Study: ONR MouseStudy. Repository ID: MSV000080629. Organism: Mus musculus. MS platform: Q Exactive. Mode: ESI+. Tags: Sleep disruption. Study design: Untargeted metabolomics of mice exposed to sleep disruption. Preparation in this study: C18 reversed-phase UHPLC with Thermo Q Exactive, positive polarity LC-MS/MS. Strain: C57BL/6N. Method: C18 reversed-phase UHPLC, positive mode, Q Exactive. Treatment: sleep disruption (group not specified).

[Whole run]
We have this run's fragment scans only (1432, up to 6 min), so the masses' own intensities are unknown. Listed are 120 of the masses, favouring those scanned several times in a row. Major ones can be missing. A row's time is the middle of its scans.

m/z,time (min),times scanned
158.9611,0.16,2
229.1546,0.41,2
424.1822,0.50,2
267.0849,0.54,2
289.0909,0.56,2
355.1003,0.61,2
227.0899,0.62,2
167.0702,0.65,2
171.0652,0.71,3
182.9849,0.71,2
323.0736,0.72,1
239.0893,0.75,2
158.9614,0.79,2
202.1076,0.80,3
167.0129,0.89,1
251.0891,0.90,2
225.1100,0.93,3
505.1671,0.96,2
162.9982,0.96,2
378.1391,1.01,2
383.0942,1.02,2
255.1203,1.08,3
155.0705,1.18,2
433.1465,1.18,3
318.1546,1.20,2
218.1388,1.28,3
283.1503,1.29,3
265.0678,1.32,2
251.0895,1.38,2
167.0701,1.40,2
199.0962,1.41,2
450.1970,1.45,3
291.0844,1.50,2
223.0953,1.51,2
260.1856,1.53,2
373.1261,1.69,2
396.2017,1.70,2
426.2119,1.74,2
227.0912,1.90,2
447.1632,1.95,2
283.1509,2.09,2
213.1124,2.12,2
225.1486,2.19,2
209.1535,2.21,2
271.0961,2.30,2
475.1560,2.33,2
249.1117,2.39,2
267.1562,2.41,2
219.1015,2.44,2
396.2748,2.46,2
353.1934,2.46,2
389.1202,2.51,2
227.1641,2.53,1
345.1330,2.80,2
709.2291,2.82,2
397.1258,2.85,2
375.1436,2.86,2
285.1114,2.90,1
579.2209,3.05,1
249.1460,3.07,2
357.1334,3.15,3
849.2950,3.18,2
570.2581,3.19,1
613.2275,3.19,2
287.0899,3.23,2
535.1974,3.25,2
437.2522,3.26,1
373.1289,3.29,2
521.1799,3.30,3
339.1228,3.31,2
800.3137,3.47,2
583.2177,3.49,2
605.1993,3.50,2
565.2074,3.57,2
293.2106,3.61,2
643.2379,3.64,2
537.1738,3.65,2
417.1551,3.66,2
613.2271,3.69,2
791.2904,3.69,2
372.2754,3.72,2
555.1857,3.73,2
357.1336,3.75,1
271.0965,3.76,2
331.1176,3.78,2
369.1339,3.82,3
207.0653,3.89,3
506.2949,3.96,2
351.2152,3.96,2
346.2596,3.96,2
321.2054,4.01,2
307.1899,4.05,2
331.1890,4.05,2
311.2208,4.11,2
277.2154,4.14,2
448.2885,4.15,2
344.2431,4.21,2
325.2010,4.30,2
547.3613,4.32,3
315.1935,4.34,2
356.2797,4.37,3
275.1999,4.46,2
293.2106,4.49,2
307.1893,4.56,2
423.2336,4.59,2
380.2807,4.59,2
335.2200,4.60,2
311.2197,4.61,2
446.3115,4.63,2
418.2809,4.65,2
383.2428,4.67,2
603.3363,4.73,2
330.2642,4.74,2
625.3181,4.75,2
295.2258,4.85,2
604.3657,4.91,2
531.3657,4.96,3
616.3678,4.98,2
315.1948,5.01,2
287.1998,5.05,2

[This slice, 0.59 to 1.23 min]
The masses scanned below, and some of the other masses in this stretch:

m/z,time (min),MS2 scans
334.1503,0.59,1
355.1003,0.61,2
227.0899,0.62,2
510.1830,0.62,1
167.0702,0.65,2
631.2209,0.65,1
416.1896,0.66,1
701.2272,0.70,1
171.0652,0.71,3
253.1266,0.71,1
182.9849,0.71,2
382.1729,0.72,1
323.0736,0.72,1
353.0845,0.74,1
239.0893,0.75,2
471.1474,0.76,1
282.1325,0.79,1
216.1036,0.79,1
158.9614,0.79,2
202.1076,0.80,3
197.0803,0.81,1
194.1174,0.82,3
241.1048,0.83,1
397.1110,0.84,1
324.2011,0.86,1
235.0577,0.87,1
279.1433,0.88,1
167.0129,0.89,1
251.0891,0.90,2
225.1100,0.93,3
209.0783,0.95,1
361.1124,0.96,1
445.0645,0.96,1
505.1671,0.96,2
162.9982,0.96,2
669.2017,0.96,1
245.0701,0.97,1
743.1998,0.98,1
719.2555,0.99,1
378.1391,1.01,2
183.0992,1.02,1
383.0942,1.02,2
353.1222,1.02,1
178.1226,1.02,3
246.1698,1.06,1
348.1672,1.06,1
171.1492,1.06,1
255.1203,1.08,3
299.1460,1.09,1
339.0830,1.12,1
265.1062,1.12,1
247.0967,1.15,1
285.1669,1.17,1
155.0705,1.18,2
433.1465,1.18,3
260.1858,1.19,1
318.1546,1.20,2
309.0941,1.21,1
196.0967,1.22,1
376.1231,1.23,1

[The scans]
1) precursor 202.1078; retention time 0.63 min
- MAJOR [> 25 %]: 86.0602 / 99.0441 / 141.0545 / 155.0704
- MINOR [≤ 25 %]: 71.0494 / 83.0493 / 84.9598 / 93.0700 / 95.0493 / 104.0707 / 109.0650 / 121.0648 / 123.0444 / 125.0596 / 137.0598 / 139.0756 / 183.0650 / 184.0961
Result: [M+H]+ of C9H15NO4, probably 4-(4-oxopentanoylamino)butanoic acid, CC(=O)CCC(=O)NCCCC(=O)O. Confidence 0.70.
Structure candidates for C9H15NO4 [M+H]+, most likely first: 0.70 4-(4-oxopentanoylamino)butanoic acid, CC(=O)CCC(=O)NCCCC(=O)O; 0.30 none of these
Assigned peaks: 71.0494: C4H7O+ from *CCC(C)=O; 83.0493: C5H7O+; 86.0602: C4H8NO+; 93.0700: C7H9+; 95.0493: C6H7O+; 99.0441: C5H7O2+ from *C(=O)CCC(C)=O; 104.0707: C4H10NO2+ from *NCCCC(=O)O; 109.0650: C7H9O+ (C2H7NO3 lost); 121.0648: C8H9O+; 123.0444: C7H7O2+; 125.0596: C7H9O2+ (C2H7NO2 lost); 137.0598: C8H9O2+; 139.0756: C8H11O2+ (CH5NO2 lost); 141.0545: C7H9O3+ (C2H7NO lost); 155.0704: C8H11O3+ (CH5NO lost); 184.0961: C9H14NO3+ (H2O lost)

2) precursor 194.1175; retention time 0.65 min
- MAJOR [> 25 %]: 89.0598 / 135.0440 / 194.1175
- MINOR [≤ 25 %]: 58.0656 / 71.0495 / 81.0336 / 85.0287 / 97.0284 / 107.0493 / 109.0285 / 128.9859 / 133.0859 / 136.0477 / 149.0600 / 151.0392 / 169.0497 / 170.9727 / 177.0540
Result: Ion C11H16NO2+, likely [M+H]+ of C11H15NO2; structure open. Confidence 0.80.
Structure candidates for C11H15NO2 [M+H]+, most likely first: 0.14 4-[2-(methylamino)propyl]benzoic acid, CNC(C)Cc1ccc(C(=O)O)cc1; 0.86 none of these
Assigned peaks: 58.0656: C3H8N+; 71.0495: C4H7O+; 81.0336: C5H5O+; 85.0287: C4H5O2+; 97.0284: C5H5O2+ (C6H11N lost); 107.0493: C7H7O+ (C4H9NO lost); 109.0285: C6H5O2+ (C5H11N lost); 135.0440: C8H7O2+ (C3H9N lost); 149.0600: C9H9O2+ (C2H7N lost); 194.1175: C11H16NO2+ (precursor)

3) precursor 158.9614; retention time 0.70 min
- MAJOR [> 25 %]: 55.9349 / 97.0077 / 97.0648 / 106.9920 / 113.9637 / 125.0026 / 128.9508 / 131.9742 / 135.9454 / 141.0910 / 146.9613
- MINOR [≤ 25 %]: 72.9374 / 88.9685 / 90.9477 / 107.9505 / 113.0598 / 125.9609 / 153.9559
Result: Reads as salt cluster ion. Confidence 0.97.

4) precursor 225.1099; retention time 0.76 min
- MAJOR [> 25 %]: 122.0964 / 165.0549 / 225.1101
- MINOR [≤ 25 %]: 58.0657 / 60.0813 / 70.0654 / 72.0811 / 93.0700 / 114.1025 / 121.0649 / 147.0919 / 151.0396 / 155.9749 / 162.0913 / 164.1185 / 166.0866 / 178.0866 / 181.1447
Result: By mass alone: 147.0919 C9H11N2+, 122.0964 C8H12N+, 114.1025 C5H12N3+, 72.0811 C4H10N+, 70.0654 C4H8N+, 60.0813 C3H10N+, 58.0657 C3H8N+. Often a marker: 70.0654 (proline immonium); isomers are possible. Formula: undetermined. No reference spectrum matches.

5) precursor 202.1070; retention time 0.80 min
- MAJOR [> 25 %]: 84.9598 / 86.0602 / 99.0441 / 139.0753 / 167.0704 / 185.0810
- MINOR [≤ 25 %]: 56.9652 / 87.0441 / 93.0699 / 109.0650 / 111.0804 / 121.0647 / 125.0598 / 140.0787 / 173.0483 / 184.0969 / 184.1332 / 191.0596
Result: The ion is C9H16NO4+. Confidence 1.00.
Assigned peaks: 87.0441: C4H7O2+; 93.0699: C7H9+; 99.0441: C5H7O2+; 109.0650: C7H9O+ (C2H7NO3 lost); 111.0804: C7H11O+ (C2H5NO3 lost); 121.0647: C8H9O+; 125.0598: C7H9O2+ (C2H7NO2 lost); 139.0753: C8H11O2+ (CH5NO2 lost); 167.0704: C9H11O3+ (H2O + NH3 lost); 184.0969: C9H14NO3+ (H2O lost); 185.0810: C9H13O4+ (NH3 lost)

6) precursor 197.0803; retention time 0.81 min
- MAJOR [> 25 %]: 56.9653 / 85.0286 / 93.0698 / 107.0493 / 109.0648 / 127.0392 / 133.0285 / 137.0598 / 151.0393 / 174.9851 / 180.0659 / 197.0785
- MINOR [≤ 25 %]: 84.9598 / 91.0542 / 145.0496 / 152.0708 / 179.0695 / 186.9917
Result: Mass differences fit H2O to 179.0695, C2H6O to 151.0393, C2H4O2 to 137.0598. By mass alone: 152.0708 C8H10NO2+, 127.0392 C6H7O3+, 109.0648 C7H9O+, 107.0493 C7H7O+, 93.0698 C7H9+, 91.0542 C7H7+, 85.0286 C4H5O2+. Often a marker: 91.0542 (benzyl or tropylium); isomers are possible. Formula: undetermined. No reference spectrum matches.

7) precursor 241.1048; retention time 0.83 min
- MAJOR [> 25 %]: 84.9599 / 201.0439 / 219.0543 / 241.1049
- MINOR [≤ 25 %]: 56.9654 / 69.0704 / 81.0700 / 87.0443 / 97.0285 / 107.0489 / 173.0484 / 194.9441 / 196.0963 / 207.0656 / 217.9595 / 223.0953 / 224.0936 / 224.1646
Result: By mass alone: 87.0443 C4H7O2+, 81.0700 C6H9+, 69.0704 C5H9+. Formula: undetermined. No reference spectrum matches.

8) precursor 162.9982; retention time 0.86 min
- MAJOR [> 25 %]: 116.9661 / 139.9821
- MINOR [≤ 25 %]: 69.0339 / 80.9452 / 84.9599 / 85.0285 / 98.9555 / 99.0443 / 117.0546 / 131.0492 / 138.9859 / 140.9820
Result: Reads as inorganic or metal-containing ion. Confidence 0.80.

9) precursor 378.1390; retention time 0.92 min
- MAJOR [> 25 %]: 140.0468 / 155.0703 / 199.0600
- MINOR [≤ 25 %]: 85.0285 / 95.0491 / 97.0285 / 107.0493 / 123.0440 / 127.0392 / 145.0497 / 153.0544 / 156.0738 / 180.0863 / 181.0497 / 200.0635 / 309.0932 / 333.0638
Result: Glucosyringic acid, COc1cc(C(=O)O)cc(OC)c1OC1OC(CO)C(O)C(O)C1O or a close isomer (C15H20O10, [M+NH4]+). Confidence 0.94. Likely class: Tannins.
Structure candidates for C15H20O10 [M+NH4]+, most likely first: 0.40 Glucosyringic acid, COc1cc(C(=O)O)cc(OC)c1OC1OC(CO)C(O)C(O)C1O; 0.12 Benzoic acid + 1O, 2MeO, O-Hex, COc1cc(C(=O)OC2OC(CO)C(O)C(O)C2O)cc(OC)c1O; 0.48 none of these
Assigned peaks: 85.0285: C4H5O2+; 95.0491: C6H7O+; 107.0493: C7H7O+; 123.0440: C7H7O2+; 140.0468: C7H8O3+•; 153.0544: C8H9O3+; 155.0703: C8H11O3+; 180.0863: C6H14NO5+; 181.0497: C9H9O4+; 199.0600: C9H11O5+

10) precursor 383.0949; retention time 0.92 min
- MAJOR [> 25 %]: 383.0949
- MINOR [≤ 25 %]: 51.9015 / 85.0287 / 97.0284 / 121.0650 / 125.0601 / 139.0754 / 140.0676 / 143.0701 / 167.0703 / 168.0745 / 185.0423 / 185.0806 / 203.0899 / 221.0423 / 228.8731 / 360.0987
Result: Elutes with scan 9, and the two masses fit one molecule, C15H20O10, as [M+NH4]+ there and [M+Na]+ here. The ion is then C15H20NaO10+.
Assigned peaks: 85.0287: C4H5O2+; 97.0284: C5H5O2+; 121.0650: C8H9O+; 125.0601: C7H9O2+; 139.0754: C8H11O2+; 143.0701: C7H11O3+; 167.0703: C9H11O3+; 185.0423: C6H10NaO5+; 185.0806: C9H13O4+; 203.0899: C7H16NaO5+; 221.0423: C9H10NaO5+; 383.0949: C15H20NaO10+ (precursor)

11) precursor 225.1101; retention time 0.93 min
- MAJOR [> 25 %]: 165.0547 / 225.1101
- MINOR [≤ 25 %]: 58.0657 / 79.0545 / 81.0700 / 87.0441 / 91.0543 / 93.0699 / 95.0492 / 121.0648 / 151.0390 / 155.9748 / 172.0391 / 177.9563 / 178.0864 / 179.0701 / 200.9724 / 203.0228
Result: Tentative composition C10H18NaO4+. A better scan would help confirm this.

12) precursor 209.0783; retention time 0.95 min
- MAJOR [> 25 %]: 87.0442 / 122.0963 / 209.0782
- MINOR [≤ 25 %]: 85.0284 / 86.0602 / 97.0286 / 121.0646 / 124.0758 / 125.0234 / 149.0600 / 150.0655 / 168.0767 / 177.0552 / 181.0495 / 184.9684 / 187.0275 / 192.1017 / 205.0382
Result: Tentative composition C9H14NaO4+. This ion alone may not settle the call.

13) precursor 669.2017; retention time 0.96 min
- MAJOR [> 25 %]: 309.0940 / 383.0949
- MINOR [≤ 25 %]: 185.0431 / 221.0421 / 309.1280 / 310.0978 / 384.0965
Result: Formula candidates: C24H38N4O16P+, score 0.44. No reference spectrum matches.

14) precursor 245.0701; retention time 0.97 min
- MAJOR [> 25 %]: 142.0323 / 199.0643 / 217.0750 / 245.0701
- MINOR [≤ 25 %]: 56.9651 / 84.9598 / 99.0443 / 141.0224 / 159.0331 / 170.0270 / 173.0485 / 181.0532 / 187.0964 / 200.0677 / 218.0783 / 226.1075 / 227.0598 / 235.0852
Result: Reads as metal adduct ion. Confidence 0.85.

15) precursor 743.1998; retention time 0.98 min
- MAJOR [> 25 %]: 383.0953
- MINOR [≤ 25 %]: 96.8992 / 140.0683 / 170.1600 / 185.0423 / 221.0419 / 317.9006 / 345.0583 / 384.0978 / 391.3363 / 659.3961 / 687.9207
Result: Comes out with scan 9, and the two masses fit one molecule, C15H20O10, as [M+NH4]+ there and [2M+Na]+ here. That would make the ion C30H40NaO20+.
Assigned peaks: 185.0423: C6H10NaO5+; 221.0419: C9H10NaO5+

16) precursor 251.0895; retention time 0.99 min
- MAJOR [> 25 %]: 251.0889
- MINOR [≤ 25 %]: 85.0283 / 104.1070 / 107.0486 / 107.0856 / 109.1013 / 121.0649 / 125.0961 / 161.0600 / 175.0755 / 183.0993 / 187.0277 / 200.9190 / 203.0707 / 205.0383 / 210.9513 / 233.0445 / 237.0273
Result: Ion C11H16NaO5+, likely [M+Na]+ of C11H16O5; structure open. This ion alone may not settle the call. Confidence 0.86.
Assigned peaks: 85.0283: C4H5O2+; 107.0486: C7H7O+; 107.0856: C8H11+; 109.1013: C8H13+; 121.0649: C8H9O+; 125.0961: C8H13O+; 161.0600: C10H9O2+; 175.0755: C11H11O2+; 251.0889: C11H16NaO5+ (precursor)

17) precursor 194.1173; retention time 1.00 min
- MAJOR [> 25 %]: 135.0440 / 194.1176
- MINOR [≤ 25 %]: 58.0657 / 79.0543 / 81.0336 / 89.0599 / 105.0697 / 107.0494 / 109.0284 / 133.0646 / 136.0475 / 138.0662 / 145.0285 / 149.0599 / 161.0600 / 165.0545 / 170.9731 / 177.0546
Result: The ion is C11H16NO2+. Confidence 1.00.
Assigned peaks: 58.0657: C3H8N+; 79.0543: C6H7+; 81.0336: C5H5O+; 105.0697: C8H9+ (C3H7NO2 lost); 107.0494: C7H7O+ (C4H9NO lost); 109.0284: C6H5O2+ (C5H11N lost); 133.0646: C9H9O+ (C2H7NO lost); 135.0440: C8H7O2+ (C3H9N lost); 149.0599: C9H9O2+ (C2H7N lost); 194.1176: C11H16NO2+ (precursor)

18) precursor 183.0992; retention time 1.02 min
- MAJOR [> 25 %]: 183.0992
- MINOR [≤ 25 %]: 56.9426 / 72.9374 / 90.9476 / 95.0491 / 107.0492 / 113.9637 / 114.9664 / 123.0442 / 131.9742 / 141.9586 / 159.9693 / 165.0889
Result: Tentative composition C6H11N6O+. A better scan would help confirm this.

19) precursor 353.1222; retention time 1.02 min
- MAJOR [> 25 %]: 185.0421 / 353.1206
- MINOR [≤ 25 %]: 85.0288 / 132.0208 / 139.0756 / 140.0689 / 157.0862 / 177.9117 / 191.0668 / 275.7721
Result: Tentatively COc1cc(CCO)ccc1OC1OC(CO)C(O)C(O)C1O or a related isomer (C15H22O8, [M+Na]+). This ion alone may not settle the call. Confidence 0.60.
Assigned peaks: 85.0288: C4H5O2+; 139.0756: C8H11O2+; 157.0862: C8H13O3+; 185.0421: C6H10NaO5+; 353.1206: C15H22NaO8+ (precursor)

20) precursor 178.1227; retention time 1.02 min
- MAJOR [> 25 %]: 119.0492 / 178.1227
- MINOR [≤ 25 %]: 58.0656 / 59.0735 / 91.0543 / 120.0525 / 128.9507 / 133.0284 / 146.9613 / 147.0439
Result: The ion is C11H16NO+. Confidence 1.00.
Structure candidates for C11H16NO [M]+, most likely first: 0.34 (3-formylphenyl)methyl-trimethylazanium, C[N+](C)(C)Cc1cccc(C=O)c1; 0.27 (2-formylphenyl)methyl-trimethylazanium, C[N+](C)(C)Cc1ccccc1C=O; 0.16 trimethyl(phenacyl)azanium, C[N+](C)(C)CC(=O)c1ccccc1; 0.04 (4-formylphenyl)methyl-trimethylazanium, C[N+](C)(C)Cc1ccc(C=O)cc1; 0.19 none of these
Assigned peaks: 58.0656: C3H8N+; 91.0543: C7H7+ (C4H9NO lost); 119.0492: C8H7O+ (C3H9N lost); 178.1227: C11H16NO+ (precursor)

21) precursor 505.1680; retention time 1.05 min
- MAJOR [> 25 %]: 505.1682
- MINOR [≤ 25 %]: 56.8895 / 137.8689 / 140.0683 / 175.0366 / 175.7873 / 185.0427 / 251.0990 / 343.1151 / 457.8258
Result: Ion C23H30NaO11+, likely [M+Na]+ of C23H30O11; structure open. This ion alone may not settle the call. Confidence 0.90.
Assigned peaks: 175.0366: C8H8NaO3+; 185.0427: C6H10NaO5+; 343.1151: C17H20NaO6+; 505.1682: C23H30NaO11+ (precursor)

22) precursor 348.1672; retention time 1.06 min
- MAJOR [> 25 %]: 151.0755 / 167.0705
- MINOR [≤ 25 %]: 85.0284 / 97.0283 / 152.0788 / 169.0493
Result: Elutes with scan 19, and the two masses fit one molecule, C15H22O8, as [M+Na]+ there and [M+NH4]+ here. [M+NH4]+ of C15H22O8; probably COc1cc(CCO)ccc1OC1OC(CO)C(O)C(O)C1O or a near isomer. Confidence 0.77. Likely class: Organooxygen compounds.
Structure candidates for C15H22O8 [M+NH4]+, most likely first: 0.11 COc1cc(CCO)ccc1OC1OC(CO)C(O)C(O)C1O; 0.08 COc1cc(CCOC2OC(CO)C(O)C(O)C2O)ccc1O; 0.03 COc1ccc(CCO)cc1OC1OC(CO)C(O)C(O)C1O (in silico); 0.78 none of these
Assigned peaks: 85.0284: C4H5O2+; 97.0283: C5H5O2+; 151.0755: C9H11O2+; 167.0705: C9H11O3+; 169.0493: C8H9O4+

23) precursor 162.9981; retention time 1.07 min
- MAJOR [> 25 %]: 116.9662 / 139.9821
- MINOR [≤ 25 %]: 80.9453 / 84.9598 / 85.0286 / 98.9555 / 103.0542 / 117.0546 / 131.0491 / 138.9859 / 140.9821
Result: Reads as inorganic or metal-containing ion. Confidence 0.80.

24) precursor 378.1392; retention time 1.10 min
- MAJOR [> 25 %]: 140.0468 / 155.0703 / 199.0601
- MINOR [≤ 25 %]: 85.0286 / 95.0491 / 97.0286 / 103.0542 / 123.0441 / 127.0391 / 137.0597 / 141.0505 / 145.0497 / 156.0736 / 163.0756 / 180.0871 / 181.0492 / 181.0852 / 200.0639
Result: Glucosyringic acid, COc1cc(C(=O)O)cc(OC)c1OC1OC(CO)C(O)C(O)C1O or a close isomer (C15H20O10, [M+NH4]+). Confidence 0.93. Likely class: Tannins.
Structure candidates for C15H20O10 [M+NH4]+, most likely first: 0.40 Glucosyringic acid, COc1cc(C(=O)O)cc(OC)c1OC1OC(CO)C(O)C(O)C1O; 0.12 Benzoic acid + 1O, 2MeO, O-Hex, COc1cc(C(=O)OC2OC(CO)C(O)C(O)C2O)cc(OC)c1O; 0.48 none of these
Assigned peaks: 85.0286: C4H5O2+; 95.0491: C6H7O+; 103.0542: C8H7+; 123.0441: C7H7O2+; 127.0391: C6H7O3+; 137.0597: C8H9O2+; 140.0468: C7H8O3+•; 145.0497: C6H9O4+; 155.0703: C8H11O3+; 163.0756: C10H11O2+; 180.0871: C6H14NO5+; 181.0492: C9H9O4+; 181.0852: C10H13O3+; 199.0601: C9H11O5+

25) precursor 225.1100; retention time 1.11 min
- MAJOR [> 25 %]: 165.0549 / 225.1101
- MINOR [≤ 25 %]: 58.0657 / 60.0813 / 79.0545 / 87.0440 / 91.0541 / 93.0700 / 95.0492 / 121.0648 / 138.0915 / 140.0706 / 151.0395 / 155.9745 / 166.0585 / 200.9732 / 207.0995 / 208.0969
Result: Tentative composition C10H18NaO4+. A better scan would help confirm this.

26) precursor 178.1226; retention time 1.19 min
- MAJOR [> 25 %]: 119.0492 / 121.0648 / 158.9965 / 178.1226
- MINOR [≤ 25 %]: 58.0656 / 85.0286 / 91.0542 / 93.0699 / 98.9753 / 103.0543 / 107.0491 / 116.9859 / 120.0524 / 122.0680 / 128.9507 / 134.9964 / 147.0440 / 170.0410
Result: Ion C11H16NO+, likely [M+H]+ of C11H15NO; structure open. Confidence 0.91.
Structure candidates, most likely first: 0.07 4-[2-(azetidin-1-yl)ethyl]phenol, Oc1ccc(CCN2CCC2)cc1 as [M+H]+; 0.05 [2-(2-Aminopropoxy)-3-methylphenyl]methanol, Cc1cccc(CO)c1OCC(C)N as [M+H-H2O]+; 0.88 none of these
Assigned peaks: 58.0656: C3H8N+; 91.0542: C7H7+ (C4H9NO lost); 93.0699: C7H9+ (C4H7NO lost); 103.0543: C8H7+ (C3H9NO lost); 107.0491: C7H7O+ (C4H9N lost); 119.0492: C8H7O+ (C3H9N lost); 121.0648: C8H9O+ (C3H7N lost); 178.1226: C11H16NO+ (precursor)

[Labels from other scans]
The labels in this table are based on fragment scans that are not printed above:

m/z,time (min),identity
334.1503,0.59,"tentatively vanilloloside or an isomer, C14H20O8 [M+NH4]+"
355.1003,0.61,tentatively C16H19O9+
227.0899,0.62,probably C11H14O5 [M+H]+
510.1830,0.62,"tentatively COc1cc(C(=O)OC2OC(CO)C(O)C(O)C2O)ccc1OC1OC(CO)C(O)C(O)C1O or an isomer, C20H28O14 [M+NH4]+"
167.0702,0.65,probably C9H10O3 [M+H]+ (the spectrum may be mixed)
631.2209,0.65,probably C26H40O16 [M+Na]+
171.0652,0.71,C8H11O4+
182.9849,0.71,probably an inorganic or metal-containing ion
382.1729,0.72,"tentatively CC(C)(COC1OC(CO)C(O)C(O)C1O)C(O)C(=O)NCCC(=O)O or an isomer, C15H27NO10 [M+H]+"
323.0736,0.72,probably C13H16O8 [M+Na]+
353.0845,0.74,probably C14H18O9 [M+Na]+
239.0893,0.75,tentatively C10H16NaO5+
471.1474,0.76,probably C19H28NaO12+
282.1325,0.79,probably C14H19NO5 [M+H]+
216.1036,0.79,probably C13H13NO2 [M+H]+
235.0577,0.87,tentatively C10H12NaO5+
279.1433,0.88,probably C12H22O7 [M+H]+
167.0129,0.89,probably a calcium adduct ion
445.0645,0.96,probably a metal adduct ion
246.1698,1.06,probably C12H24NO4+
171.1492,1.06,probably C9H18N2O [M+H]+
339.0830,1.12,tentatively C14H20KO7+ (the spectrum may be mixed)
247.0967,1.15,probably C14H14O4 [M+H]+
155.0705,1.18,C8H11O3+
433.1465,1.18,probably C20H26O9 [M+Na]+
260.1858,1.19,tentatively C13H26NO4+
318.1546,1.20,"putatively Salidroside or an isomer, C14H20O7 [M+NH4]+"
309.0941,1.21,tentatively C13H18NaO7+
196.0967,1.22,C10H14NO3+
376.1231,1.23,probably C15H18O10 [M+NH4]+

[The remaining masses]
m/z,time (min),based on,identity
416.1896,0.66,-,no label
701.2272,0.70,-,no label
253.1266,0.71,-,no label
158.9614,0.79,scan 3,probably a salt cluster ion
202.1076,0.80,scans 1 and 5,"likely 4-(4-oxopentanoylamino)butanoic acid, C9H15NO4 [M+H]+"
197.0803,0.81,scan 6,no label
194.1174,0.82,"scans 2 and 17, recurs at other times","probably C11H15NO2 [M+H]+ (perhaps background, or a peak's tail)"
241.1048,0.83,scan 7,no label
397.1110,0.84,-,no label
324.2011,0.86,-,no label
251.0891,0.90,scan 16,probably C11H16O5 [M+Na]+
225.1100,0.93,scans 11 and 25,tentatively C10H18NaO4+
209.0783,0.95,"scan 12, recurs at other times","tentatively C9H14NaO4+ (perhaps background, or a peak's tail)"
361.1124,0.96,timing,probably [M+H]+ of the molecule that gives 378.1391 (Glucosyringic acid or an isomer)
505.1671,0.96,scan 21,probably C23H30O11 [M+Na]+
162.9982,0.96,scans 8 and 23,probably an inorganic or metal-containing ion
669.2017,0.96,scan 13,no label
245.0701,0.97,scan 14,probably a metal adduct ion
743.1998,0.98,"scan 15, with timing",probably [2M+Na]+ of the molecule that gives 378.1391 (Glucosyringic acid or an isomer)
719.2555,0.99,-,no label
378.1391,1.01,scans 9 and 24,"Glucosyringic acid or an isomer, C15H20O10 [M+NH4]+"
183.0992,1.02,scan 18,tentatively C6H11N6O+
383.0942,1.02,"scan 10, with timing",probably [M+Na]+ of the molecule that gives 378.1391 (Glucosyringic acid or an isomer)
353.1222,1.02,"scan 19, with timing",probably [M+Na]+ of the molecule that gives 348.1672 (likely COc1cc(CCO)ccc1OC1OC(CO)C(O)C(O)C1O or an isomer)
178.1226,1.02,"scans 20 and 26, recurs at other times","probably C11H15NO [M+H]+ (perhaps background, or a peak's tail)"
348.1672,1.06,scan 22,"likely COc1cc(CCO)ccc1OC1OC(CO)C(O)C(O)C1O or an isomer, C15H22O8 [M+NH4]+"
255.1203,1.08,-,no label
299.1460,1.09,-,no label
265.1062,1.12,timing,probably [M+H-2H2O]+ of the molecule that gives 318.1546 (putatively Salidroside or an isomer)
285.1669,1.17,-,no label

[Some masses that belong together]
- At 1.01 min, 4 masses probably come from one molecule, Glucosyringic acid or an isomer (C15H20O10): 378.1391 [M+NH4]+, 361.1124 [M+H]+, 383.0942 [M+Na]+ and 743.1998 [2M+Na]+.
- At 1.06 min, 2 masses probably come from one molecule, likely COc1cc(CCO)ccc1OC1OC(CO)C(O)C(O)C1O or an isomer (C15H22O8): 348.1672 [M+NH4]+ and 353.1222 [M+Na]+.
- At 1.20 min, 2 masses probably come from one molecule, putatively Salidroside or an isomer (C14H20O7): 318.1546 [M+NH4]+ and 265.1062 [M+H-2H2O]+.